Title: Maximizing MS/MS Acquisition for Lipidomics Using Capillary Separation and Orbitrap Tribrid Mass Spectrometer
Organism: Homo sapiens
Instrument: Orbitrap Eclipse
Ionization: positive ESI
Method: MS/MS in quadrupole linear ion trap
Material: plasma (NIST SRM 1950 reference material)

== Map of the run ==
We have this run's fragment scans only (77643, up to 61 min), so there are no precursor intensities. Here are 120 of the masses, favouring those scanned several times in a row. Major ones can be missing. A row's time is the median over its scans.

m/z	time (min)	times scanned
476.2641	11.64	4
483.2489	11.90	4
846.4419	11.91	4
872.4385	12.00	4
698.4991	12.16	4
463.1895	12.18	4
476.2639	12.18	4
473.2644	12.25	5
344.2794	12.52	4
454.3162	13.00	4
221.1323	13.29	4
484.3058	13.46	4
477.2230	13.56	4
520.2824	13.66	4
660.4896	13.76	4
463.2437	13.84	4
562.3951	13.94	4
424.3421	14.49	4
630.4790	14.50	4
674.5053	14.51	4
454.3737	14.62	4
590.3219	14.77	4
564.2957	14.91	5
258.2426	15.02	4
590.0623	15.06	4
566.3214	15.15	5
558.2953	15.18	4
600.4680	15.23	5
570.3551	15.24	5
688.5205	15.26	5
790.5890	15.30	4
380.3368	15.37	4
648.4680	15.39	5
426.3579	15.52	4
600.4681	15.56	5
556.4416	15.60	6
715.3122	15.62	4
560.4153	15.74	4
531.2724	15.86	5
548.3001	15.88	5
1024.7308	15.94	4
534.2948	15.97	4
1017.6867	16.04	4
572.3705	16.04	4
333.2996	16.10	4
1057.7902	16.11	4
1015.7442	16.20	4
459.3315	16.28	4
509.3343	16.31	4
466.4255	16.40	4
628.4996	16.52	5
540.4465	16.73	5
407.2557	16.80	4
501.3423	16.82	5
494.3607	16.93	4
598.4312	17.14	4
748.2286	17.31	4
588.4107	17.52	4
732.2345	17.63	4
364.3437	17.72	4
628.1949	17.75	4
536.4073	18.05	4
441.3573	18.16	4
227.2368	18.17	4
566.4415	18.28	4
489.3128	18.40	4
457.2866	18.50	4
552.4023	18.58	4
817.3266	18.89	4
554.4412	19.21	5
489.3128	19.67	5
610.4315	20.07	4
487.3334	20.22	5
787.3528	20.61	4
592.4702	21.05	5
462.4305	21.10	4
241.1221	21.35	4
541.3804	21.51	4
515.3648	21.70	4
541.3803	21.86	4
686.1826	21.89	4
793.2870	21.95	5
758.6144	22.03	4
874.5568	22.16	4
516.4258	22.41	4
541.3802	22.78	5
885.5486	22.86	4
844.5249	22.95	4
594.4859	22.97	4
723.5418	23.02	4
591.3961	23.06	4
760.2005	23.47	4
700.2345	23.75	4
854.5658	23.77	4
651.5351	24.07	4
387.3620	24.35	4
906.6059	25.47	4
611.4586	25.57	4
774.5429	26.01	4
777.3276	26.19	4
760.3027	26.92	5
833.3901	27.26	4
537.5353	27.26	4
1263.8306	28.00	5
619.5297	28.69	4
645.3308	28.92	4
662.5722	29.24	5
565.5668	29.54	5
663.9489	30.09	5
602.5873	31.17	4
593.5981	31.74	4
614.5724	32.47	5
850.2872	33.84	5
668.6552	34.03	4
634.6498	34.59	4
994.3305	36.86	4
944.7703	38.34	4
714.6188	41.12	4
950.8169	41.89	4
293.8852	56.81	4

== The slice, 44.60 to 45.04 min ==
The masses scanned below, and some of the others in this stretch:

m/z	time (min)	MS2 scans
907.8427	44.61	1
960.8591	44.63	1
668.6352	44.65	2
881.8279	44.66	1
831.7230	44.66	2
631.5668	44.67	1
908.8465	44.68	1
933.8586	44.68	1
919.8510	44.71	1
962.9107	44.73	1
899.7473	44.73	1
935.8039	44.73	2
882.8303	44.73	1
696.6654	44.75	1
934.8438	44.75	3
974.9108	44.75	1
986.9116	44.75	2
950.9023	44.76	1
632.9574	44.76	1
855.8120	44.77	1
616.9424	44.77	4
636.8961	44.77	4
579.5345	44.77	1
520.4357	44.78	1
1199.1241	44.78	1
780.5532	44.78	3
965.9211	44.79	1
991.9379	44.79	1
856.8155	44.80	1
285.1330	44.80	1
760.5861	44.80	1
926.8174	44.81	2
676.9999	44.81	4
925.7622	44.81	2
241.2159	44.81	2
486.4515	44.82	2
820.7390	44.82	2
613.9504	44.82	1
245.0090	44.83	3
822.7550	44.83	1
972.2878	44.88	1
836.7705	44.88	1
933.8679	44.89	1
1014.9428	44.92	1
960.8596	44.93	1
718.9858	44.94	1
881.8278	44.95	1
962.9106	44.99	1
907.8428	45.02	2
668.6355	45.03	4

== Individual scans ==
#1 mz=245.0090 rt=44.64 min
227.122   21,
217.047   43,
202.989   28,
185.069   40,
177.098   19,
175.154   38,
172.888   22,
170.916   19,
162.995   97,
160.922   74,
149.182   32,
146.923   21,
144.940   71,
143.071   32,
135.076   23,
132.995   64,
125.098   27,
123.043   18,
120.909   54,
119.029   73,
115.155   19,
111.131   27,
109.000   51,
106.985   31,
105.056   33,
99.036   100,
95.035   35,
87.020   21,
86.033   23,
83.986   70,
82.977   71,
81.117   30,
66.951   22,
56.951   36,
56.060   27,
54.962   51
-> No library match. Formula: undetermined.

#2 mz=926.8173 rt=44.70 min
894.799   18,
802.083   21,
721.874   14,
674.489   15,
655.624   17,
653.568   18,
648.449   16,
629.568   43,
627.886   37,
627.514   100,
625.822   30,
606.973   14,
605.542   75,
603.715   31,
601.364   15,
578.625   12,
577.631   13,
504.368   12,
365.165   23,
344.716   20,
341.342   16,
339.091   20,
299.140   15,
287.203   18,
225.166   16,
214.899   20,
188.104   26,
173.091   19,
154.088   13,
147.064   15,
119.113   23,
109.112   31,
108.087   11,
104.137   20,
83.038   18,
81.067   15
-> Ion formula probably C59H108NO6+.

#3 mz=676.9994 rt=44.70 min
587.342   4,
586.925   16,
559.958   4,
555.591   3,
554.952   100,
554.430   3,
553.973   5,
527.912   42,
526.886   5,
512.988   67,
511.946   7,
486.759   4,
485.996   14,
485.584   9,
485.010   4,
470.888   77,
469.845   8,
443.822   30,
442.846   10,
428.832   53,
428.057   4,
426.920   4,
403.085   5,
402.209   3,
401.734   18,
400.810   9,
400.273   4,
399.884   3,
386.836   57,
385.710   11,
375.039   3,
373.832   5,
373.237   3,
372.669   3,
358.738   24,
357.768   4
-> Reads as inorganic or metal-containing ion. Estimated probability 0.65.

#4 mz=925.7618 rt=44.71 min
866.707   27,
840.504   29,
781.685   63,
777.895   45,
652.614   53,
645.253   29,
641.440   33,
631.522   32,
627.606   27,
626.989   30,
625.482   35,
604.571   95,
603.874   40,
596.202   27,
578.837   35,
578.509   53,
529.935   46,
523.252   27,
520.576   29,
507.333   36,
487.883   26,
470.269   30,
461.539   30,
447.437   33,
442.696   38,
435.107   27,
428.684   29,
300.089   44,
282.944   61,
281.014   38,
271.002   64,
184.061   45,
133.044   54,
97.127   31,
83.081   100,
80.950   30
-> Ion formula probably C57H106KO6+. This ion alone may not settle the call.

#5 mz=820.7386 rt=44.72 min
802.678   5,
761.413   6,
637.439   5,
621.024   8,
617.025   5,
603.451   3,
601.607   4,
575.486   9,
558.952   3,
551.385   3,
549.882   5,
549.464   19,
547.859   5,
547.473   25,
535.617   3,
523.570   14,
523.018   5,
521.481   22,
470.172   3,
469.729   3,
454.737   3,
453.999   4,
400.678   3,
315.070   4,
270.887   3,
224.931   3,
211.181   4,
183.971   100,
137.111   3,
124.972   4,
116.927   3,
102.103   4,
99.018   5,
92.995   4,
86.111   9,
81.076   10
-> Ion formula probably C51H98NO6+. Some main peaks are unassigned, so the spectrum may be mixed.

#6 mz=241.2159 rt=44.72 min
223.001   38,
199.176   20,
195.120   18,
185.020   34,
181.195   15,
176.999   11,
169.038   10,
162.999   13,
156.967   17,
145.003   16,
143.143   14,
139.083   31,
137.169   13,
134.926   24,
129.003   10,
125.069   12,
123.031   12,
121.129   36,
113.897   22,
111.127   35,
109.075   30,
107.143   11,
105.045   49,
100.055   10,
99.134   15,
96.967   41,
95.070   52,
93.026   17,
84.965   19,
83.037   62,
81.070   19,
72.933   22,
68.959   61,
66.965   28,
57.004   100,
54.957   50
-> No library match. Formula: undetermined. Losses from the precursor: C2H4O2 to 181.195.

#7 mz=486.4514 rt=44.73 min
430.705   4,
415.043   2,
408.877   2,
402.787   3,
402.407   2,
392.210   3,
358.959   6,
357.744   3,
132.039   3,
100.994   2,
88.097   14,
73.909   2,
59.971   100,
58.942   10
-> Ion formula probably C29H60NO4+. Some main peaks are unassigned, so the spectrum may be mixed.

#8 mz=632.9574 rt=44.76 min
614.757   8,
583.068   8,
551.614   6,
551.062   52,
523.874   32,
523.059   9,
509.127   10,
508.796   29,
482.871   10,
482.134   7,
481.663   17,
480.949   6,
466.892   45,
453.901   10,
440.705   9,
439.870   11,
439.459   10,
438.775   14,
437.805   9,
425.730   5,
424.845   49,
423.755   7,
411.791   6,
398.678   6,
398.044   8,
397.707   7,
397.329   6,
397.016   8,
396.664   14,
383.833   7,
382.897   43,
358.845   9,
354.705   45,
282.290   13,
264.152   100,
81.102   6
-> Reads as inorganic or metal-containing ion. Estimated probability 0.65.

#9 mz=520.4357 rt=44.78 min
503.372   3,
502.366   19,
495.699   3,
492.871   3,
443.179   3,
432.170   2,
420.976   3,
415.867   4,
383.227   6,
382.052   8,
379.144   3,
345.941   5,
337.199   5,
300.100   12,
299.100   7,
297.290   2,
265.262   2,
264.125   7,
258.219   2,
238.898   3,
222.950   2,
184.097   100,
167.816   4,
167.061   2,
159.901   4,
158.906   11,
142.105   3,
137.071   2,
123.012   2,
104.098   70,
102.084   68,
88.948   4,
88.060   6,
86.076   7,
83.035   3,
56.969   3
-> Ion formula probably C32H58NO4+. Some main peaks are unassigned, so the spectrum may be mixed.

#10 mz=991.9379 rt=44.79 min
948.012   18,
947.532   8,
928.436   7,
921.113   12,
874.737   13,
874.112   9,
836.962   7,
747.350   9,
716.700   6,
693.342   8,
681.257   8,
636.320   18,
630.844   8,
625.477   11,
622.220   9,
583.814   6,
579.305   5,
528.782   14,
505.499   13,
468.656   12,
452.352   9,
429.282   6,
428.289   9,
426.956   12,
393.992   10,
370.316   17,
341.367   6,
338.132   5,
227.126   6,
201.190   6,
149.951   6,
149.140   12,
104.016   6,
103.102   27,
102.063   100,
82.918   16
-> Ion formula probably C62H123N2O6+. This ion alone may not settle the call. Some main peaks are unassigned, so the spectrum may be mixed.

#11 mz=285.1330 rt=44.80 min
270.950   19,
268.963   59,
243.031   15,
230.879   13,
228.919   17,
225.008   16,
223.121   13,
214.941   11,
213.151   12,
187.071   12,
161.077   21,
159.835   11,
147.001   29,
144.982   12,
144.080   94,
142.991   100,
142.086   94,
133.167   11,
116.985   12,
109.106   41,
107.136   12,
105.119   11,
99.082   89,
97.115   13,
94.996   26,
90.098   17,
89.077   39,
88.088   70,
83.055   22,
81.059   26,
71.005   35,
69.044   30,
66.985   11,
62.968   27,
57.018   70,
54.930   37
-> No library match. Formula: undetermined.

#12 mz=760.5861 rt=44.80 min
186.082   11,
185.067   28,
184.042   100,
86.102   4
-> The ion is C42H83NO8P+. This scan alone may not settle the call.

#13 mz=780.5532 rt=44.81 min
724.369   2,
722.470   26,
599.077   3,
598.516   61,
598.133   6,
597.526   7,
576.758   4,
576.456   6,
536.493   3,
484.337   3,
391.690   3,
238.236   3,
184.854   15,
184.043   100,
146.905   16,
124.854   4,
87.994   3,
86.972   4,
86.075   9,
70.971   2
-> Likely the lipid PC 36:5 (C44H78NO8P, [M+H]+). Estimated probability 0.74.
Fragment ions:
- 598.516: C39H68NO3+

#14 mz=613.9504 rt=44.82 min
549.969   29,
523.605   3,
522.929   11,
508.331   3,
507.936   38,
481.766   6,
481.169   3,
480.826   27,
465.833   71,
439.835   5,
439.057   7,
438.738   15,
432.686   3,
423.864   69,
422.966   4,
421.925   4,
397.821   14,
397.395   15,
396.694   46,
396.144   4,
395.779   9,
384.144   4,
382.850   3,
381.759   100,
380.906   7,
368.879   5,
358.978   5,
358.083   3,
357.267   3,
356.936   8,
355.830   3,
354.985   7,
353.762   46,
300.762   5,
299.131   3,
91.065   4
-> Reads as inorganic or metal-containing ion. Estimated probability 0.65.

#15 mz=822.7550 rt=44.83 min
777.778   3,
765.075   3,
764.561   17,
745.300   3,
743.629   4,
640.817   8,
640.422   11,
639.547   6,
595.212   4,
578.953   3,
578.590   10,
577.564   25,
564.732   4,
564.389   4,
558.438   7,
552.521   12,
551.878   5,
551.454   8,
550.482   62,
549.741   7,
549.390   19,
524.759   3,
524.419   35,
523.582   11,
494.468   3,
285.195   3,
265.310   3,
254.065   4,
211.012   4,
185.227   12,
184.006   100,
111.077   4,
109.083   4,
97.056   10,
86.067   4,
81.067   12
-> Ion formula probably C51H100NO6+. Some main peaks are unassigned, so the spectrum may be mixed.

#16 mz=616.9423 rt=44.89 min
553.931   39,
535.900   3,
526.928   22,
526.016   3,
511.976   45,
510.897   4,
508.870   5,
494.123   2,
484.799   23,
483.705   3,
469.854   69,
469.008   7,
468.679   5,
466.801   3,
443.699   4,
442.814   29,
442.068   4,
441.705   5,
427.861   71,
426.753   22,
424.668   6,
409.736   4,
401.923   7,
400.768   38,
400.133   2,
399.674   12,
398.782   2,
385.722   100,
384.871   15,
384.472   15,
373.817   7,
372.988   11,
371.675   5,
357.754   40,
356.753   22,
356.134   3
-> Reads as inorganic or metal-containing ion. Estimated probability 0.65.

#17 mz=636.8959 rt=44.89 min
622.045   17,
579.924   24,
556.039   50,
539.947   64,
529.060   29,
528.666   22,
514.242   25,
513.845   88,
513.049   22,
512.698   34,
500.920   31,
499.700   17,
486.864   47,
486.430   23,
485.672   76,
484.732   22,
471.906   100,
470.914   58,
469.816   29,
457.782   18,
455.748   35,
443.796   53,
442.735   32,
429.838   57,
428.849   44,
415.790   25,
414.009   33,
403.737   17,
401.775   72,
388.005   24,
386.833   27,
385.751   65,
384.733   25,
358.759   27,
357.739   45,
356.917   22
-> Reads as inorganic or metal-containing ion. Estimated probability 0.65.

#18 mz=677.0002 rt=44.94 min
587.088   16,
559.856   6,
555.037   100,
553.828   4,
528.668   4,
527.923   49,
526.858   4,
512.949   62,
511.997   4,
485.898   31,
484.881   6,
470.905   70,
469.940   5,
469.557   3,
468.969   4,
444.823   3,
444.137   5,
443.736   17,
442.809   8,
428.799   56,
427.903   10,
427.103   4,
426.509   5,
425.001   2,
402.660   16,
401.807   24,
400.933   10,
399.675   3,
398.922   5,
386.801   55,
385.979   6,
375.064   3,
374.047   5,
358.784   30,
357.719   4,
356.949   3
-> Reads as inorganic or metal-containing ion. Estimated probability 0.65.

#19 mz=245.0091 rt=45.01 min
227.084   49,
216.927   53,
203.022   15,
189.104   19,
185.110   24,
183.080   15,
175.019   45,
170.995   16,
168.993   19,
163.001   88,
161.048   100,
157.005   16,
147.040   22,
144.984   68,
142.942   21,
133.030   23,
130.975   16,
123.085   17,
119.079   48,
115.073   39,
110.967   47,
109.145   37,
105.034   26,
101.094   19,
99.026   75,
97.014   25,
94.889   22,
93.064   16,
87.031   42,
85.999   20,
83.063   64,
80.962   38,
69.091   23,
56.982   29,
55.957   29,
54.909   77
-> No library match. Formula: undetermined.

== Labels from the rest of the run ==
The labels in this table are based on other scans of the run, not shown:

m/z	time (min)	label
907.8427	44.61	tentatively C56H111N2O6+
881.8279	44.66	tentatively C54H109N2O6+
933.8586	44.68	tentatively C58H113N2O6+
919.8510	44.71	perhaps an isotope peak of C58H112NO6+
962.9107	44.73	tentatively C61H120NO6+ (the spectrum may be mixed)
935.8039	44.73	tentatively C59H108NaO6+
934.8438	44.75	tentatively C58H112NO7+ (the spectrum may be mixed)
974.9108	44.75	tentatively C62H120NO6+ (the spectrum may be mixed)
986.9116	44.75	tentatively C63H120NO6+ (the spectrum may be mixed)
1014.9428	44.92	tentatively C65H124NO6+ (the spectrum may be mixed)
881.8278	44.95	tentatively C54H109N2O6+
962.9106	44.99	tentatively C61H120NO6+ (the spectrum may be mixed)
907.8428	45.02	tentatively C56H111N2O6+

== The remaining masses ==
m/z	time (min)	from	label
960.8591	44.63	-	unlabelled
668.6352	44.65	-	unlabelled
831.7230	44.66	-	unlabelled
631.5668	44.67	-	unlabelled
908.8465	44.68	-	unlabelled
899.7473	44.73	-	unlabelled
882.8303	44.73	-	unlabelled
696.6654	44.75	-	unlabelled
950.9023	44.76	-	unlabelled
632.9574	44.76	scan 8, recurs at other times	probably an inorganic or metal-containing ion (perhaps background, or a peak's tail)
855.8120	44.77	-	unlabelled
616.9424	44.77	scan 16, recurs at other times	probably an inorganic or metal-containing ion (perhaps background, or a peak's tail)
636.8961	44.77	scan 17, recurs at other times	probably an inorganic or metal-containing ion (perhaps background, or a peak's tail)
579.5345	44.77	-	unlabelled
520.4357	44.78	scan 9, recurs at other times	tentatively C32H58NO4+ (the spectrum may be mixed) (perhaps background, or a peak's tail)
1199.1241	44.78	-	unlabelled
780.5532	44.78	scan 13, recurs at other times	likely PC 36:5, C44H78NO8P [M+H]+ (perhaps background, or a peak's tail)
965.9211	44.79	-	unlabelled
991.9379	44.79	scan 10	tentatively C62H123N2O6+ (the spectrum may be mixed)
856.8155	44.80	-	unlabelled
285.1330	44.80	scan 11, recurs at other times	unlabelled (perhaps background, or a peak's tail)
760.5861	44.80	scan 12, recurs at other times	probably C42H83NO8P+ (perhaps background, or a peak's tail)
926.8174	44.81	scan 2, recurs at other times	tentatively C59H108NO6+ (perhaps background, or a peak's tail)
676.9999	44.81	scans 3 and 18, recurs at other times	probably an inorganic or metal-containing ion (perhaps background, or a peak's tail)
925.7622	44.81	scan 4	tentatively C57H106KO6+
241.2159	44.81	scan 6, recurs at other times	unlabelled (perhaps background, or a peak's tail)
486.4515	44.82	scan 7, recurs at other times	tentatively C29H60NO4+ (the spectrum may be mixed) (perhaps background, or a peak's tail)
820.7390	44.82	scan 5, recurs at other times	tentatively C51H98NO6+ (the spectrum may be mixed) (perhaps background, or a peak's tail)
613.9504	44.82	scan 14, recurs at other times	probably an inorganic or metal-containing ion (perhaps background, or a peak's tail)
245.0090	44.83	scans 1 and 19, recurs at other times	unlabelled (perhaps background, or a peak's tail)
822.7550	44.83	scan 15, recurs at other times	tentatively C51H100NO6+ (the spectrum may be mixed) (perhaps background, or a peak's tail)
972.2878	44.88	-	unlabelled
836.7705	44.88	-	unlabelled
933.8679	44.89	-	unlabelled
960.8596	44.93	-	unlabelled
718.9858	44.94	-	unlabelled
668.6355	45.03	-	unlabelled